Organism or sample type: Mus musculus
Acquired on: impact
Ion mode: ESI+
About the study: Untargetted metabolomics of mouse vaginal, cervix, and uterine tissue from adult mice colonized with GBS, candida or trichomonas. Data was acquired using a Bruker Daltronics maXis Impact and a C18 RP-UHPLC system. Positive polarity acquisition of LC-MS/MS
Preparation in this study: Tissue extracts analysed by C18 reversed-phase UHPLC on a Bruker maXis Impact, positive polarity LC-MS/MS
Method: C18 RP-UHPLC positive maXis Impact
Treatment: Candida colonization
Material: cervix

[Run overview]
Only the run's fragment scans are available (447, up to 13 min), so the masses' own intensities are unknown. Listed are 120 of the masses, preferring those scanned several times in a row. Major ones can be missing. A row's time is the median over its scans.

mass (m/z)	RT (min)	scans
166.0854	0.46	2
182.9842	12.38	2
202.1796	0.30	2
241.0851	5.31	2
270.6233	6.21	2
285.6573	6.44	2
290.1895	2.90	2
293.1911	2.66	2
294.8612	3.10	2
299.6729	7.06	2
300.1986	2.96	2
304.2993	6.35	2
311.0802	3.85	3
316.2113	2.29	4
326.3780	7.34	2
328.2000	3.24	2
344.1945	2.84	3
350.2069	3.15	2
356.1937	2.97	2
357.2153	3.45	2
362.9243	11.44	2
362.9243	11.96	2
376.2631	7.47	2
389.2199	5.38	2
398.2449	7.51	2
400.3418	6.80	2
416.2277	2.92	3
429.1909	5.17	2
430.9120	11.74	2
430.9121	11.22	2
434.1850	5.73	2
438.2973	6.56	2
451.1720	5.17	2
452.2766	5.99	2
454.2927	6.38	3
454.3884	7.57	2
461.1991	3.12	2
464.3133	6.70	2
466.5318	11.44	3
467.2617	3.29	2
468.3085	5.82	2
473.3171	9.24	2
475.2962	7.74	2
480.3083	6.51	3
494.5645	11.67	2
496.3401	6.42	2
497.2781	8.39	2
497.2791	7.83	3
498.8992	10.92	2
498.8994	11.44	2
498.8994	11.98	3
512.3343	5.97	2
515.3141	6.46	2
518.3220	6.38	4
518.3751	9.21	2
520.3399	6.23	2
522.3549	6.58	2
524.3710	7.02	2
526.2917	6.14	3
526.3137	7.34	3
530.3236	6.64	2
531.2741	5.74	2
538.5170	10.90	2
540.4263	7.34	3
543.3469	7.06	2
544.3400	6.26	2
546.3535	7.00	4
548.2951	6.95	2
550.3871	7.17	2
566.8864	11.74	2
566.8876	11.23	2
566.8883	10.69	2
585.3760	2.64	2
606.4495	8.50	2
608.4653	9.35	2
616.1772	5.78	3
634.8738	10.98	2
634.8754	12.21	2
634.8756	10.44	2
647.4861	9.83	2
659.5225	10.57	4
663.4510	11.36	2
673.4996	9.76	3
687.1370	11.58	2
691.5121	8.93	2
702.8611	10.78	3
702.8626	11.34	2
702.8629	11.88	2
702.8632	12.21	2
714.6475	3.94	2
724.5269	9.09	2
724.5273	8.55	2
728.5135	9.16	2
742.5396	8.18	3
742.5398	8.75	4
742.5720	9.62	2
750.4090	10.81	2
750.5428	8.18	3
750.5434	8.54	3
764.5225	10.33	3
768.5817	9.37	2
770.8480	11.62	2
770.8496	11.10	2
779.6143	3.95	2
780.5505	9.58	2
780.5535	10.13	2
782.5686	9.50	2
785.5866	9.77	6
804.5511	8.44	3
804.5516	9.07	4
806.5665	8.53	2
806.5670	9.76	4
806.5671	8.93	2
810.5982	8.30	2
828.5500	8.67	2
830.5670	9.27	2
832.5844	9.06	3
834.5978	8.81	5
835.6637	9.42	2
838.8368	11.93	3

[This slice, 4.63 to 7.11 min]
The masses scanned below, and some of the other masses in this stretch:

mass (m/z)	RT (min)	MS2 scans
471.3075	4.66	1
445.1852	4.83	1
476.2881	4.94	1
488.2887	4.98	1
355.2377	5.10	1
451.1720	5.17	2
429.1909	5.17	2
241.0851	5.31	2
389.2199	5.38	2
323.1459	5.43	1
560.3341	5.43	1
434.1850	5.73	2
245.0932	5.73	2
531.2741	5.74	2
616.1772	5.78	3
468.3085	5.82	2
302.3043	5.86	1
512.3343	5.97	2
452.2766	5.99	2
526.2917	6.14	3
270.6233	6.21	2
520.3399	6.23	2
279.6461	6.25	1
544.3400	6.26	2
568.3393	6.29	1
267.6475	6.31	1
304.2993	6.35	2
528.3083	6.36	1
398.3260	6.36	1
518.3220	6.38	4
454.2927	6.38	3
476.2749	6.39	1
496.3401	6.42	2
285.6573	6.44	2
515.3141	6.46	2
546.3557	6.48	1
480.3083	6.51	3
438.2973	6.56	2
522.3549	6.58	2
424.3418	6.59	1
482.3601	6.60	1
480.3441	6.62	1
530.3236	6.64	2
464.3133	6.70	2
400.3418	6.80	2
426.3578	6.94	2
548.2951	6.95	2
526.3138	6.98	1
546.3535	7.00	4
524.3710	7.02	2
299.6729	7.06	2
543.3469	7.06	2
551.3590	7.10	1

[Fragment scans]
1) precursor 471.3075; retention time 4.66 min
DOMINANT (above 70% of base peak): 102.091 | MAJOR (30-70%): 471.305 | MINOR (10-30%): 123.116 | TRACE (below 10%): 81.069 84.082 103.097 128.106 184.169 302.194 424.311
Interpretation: Ion C24H43N2O7+, likely [M+H]+ of C24H42N2O7; structure open. Confidence 0.80.
Peak assignments:
102.091 C5H12NO+
123.116 C9H15+
128.106 C7H14NO+
184.169 C11H22NO+
471.305 precursor

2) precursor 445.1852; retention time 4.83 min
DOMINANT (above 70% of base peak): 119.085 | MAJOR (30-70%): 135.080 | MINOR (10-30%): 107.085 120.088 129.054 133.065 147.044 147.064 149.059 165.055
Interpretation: Ion C24H29O8+, likely [M+H]+ of C24H28O8; structure open. Confidence 0.74.
Peak assignments:
107.085 C8H11+
119.085 C9H11+
129.054 C6H9O3+
133.065 C9H9O+
135.080 C9H11O+
147.044 C9H7O2+
147.064 C6H11O4+
149.059 C9H9O2+
165.055 C9H9O3+

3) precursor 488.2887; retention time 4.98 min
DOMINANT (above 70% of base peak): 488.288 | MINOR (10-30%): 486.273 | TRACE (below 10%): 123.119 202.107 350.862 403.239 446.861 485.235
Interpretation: Ion formula probably C28H39N3NaO3+. This scan alone may not settle the call.

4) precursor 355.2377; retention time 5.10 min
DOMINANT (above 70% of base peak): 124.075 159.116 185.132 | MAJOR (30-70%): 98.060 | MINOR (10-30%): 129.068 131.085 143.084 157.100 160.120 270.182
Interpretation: Ion formula probably C22H31N2O2+. Confidence 0.77.
Peak assignments:
98.060 C5H8NO+
124.075 C7H10NO+
131.085 C10H11+
143.084 C11H11+
157.100 C12H13+
159.116 C12H15+
185.132 C14H17+

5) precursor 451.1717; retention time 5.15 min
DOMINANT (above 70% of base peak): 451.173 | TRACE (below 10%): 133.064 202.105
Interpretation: Ion formula C24H28NaO7+; adduct and structure open. This ion alone may not settle the call.

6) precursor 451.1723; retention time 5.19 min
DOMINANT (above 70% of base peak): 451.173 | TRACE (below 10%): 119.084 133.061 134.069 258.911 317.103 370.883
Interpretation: Ion formula C24H28NaO7+; adduct and structure open. This ion alone may not settle the call.

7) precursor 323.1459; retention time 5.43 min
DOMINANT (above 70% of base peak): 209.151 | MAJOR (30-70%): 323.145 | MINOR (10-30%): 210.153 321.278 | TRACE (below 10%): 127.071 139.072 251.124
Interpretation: Ion formula probably C15H24NaO6+. This scan alone may not settle the call. Confidence 0.90.
Peak assignments:
139.072 C6H12NaO2+
209.151 C11H22NaO2+
251.124 C12H20NaO4+ (loss of C3H4O2)
323.145 precursor

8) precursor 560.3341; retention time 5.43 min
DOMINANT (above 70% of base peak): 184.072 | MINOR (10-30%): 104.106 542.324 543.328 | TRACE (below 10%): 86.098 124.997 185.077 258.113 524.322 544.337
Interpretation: Probably LPC 20:4;O, C28H50NO8P, as [M+H]+. Confidence 0.80.
Peak assignments:
104.106 C5H14NO+
542.324 C28H49NO7P+ (loss of H2O)
543.328 C28H50NO7P+•

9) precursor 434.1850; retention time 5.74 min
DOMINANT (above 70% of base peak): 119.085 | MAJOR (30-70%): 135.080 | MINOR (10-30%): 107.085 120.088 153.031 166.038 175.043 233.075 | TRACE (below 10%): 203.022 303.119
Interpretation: Low-mass fragments fit 119.085 C9H11+, 107.085 C8H11+. No formula scored well. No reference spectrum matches.

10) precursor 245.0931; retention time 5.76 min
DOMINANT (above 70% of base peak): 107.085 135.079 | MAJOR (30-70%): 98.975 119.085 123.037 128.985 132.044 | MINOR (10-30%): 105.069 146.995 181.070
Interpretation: Low-mass fragments fit 119.085 C9H11+, 107.085 C8H11+. No formula scored well. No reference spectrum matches.

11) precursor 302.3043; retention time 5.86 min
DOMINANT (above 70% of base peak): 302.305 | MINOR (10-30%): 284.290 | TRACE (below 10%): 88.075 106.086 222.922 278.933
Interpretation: Ion C18H40NO2+, likely [M+H]+ of C18H39NO2; structure open.

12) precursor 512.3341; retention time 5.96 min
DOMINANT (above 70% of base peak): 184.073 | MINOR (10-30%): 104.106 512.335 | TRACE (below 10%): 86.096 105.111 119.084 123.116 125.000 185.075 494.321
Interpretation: Tentatively the lipid LPC 16:0;O (C24H50NO8P, [M+H]+). Confidence 0.97.
Peak assignments:
86.096 C5H12N+
104.106 C5H14NO+
119.084 C9H11+
125.000 C2H6O4P+
512.335 precursor

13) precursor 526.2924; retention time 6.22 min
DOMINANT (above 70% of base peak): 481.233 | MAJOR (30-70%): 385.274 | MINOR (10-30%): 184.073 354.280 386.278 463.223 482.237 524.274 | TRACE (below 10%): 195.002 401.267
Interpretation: Ion formula C27H45NO7P+; adduct and structure open. Confidence 0.98. Likely class: Glycerophospholipids. This scan alone may not settle the call.
Peak assignments:
385.274 C25H37O3+
463.223 C25H36O6P+
481.233 C25H38O7P+ (loss of C2H7N)

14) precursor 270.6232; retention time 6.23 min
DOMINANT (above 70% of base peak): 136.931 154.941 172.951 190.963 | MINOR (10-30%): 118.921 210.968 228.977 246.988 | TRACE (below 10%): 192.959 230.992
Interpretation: Reads as inorganic or metal-containing ion. Confidence 0.80.

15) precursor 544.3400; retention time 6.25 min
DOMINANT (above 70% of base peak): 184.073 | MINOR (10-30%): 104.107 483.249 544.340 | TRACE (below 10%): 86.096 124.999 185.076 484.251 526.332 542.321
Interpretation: Probably LPC 20:4, C28H50NO7P, as [M+H]+. Confidence 0.88.
Peak assignments:
86.096 C5H12N+
104.107 C5H14NO+
124.999 C2H6O4P+
544.340 precursor

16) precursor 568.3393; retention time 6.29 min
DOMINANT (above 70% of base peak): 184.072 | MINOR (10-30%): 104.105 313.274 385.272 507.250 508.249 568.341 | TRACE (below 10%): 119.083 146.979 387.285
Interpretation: Probably LPC 22:6, C30H50NO7P, as [M+H]+. Confidence 0.77.
Peak assignments:
104.105 C5H14NO+
313.274 C19H37O3+
385.272 C25H37O3+
387.285 C25H39O3+
568.341 precursor

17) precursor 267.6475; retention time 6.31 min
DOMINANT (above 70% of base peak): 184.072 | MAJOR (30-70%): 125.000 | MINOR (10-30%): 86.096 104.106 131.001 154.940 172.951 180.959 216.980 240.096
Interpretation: Reads as inorganic or metal-containing ion. This scan alone may not settle the call. Confidence 0.73.

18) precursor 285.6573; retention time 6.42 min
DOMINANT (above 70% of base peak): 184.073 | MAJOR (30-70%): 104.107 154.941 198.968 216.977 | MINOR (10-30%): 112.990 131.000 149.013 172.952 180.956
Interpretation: Reads as inorganic or metal-containing ion. This scan alone may not settle the call. Confidence 0.77.

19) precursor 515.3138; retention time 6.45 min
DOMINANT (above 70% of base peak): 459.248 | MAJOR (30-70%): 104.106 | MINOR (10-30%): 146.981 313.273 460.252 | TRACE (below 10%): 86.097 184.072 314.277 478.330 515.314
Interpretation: Losses from the precursor: C4H8 to 459.248. Low-mass fragments fit 104.106 C5H14NO+, 86.097 C5H12N+. No formula scored well. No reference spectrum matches.

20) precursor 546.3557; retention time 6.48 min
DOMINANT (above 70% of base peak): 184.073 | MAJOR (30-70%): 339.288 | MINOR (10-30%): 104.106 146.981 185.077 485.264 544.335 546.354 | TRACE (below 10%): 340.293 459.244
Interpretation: Ion C28H53NO7P+, likely [M+H]+ of C28H52NO7P; structure open. Confidence 0.95. Likely class: Glycerophospholipids.
Peak assignments:
104.106 C5H14NO+
339.288 C21H39O3+
546.354 precursor

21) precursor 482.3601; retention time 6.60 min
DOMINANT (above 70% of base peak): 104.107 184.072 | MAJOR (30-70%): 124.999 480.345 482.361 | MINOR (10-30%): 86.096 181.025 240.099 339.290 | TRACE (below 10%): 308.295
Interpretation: Probably LPC O-16:0, C24H52NO6P, as [M+H]+. Confidence 0.75.
Peak assignments:
86.096 C5H12N+
104.107 C5H14NO+
124.999 C2H6O4P+
181.025 C5H10O5P+
339.290 C21H39O3+
482.361 precursor

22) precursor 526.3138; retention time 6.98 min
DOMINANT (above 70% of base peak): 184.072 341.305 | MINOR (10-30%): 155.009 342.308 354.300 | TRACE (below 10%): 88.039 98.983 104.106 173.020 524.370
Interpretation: Tentatively the lipid LPS 18:0 (C24H48NO9P, [M+H]+). Confidence 0.58.
Peak assignments:
88.039 C3H6NO2+
98.983 H4O4P+
104.106 C5H14NO+
155.009 C3H8O5P+
173.020 C3H10O6P+
341.305 C21H41O3+
354.300 C21H40NO3+

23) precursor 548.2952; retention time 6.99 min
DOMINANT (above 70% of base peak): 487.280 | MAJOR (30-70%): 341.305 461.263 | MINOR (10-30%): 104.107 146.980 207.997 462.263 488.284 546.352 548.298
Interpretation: Elutes with scan 22, and the two masses fit one molecule, C24H48NO9P, as [M+H]+ there and [M+Na]+ here. Tentatively the lipid LPS 18:0 (C24H48NO9P, [M+Na]+). Confidence 0.65.
Peak assignments:
104.107 C5H14NO+
146.980 C2H5NaO4P+
207.997 C3H8NNaO6P+
341.305 C21H41O3+
487.280 C23H45NaO7P+ (loss of CH3NO2)
548.298 precursor

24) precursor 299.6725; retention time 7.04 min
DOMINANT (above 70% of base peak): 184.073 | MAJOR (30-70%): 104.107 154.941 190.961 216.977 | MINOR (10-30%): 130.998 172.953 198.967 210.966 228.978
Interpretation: No formula scored well. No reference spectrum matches.

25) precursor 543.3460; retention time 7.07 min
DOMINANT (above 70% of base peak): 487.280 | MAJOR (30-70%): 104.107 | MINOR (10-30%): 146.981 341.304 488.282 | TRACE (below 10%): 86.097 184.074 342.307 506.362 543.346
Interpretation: Losses from the precursor: C4H8 to 487.280. Low-mass fragments fit 104.107 C5H14NO+, 86.097 C5H12N+. No formula scored well. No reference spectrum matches.

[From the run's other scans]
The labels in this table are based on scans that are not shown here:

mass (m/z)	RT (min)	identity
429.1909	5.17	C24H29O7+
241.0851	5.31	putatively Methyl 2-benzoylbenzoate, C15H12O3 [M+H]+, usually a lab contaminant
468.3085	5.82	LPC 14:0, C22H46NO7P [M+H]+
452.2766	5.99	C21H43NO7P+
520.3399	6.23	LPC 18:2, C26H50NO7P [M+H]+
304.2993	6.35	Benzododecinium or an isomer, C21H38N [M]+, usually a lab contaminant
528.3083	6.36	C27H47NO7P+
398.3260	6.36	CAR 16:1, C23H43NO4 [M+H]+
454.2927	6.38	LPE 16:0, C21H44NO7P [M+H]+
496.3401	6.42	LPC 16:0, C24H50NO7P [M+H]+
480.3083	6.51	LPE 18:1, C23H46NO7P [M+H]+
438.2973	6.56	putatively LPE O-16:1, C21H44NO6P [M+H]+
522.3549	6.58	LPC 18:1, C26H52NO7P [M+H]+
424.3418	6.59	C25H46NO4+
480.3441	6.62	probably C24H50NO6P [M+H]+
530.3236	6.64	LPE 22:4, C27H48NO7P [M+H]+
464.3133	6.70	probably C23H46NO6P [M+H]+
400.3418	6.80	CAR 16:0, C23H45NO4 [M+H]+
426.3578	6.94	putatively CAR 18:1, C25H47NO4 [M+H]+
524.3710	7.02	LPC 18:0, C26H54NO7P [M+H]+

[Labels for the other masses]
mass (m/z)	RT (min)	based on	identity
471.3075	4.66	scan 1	probably C24H42N2O7 [M+H]+
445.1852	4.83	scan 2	probably C24H28O8 [M+H]+
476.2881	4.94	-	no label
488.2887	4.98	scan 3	tentatively C28H39N3NaO3+
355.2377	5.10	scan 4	tentatively C22H31N2O2+
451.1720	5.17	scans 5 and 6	probably C24H28NaO7+
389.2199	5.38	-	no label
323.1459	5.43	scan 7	tentatively C15H24NaO6+
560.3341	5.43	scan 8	likely LPC 20:4;O, C28H50NO8P [M+H]+
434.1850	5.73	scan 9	no label
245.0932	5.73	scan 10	no label
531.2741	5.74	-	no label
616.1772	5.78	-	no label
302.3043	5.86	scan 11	probably C18H39NO2 [M+H]+
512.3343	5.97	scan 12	tentatively LPC 16:0;O, C24H50NO8P [M+H]+
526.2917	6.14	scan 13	probably C27H45NO7P+
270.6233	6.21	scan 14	probably an inorganic or metal-containing ion
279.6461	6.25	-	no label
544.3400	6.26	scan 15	likely LPC 20:4, C28H50NO7P [M+H]+
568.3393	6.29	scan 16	likely LPC 22:6, C30H50NO7P [M+H]+
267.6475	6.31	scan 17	probably an inorganic or metal-containing ion
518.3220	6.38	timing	probably [M+Na]+ of the molecule that gives 496.3401 (LPC 16:0)
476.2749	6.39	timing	probably [M+Na]+ of the molecule that gives 454.2927 (LPE 16:0)
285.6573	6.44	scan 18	probably an inorganic or metal-containing ion
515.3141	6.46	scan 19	no label
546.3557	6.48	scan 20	probably C28H52NO7P [M+H]+
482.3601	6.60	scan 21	likely LPC O-16:0, C24H52NO6P [M+H]+
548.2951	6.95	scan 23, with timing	probably [M+Na]+ of the molecule that gives 526.3138 (tentatively LPS 18:0)
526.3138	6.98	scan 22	tentatively LPS 18:0, C24H48NO9P [M+H]+
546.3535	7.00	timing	probably [M+Na]+ of the molecule that gives 524.3710 (LPC 18:0)
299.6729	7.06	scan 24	no label
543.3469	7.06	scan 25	no label
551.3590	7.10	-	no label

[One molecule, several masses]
- At 6.38 min, 2 masses probably come from one molecule, LPE 16:0 (C21H44NO7P): 454.2927 [M+H]+ and 476.2749 [M+Na]+.
- At 6.42 min, 2 masses probably come from one molecule, LPC 16:0 (C24H50NO7P): 496.3401 [M+H]+ and 518.3220 [M+Na]+.
- At 6.98 min, 2 masses probably come from one molecule, tentatively LPS 18:0 (C24H48NO9P): 526.3138 [M+H]+ and 548.2951 [M+Na]+.
- At 7.02 min, 2 masses probably come from one molecule, LPC 18:0 (C26H54NO7P): 524.3710 [M+H]+ and 546.3535 [M+Na]+.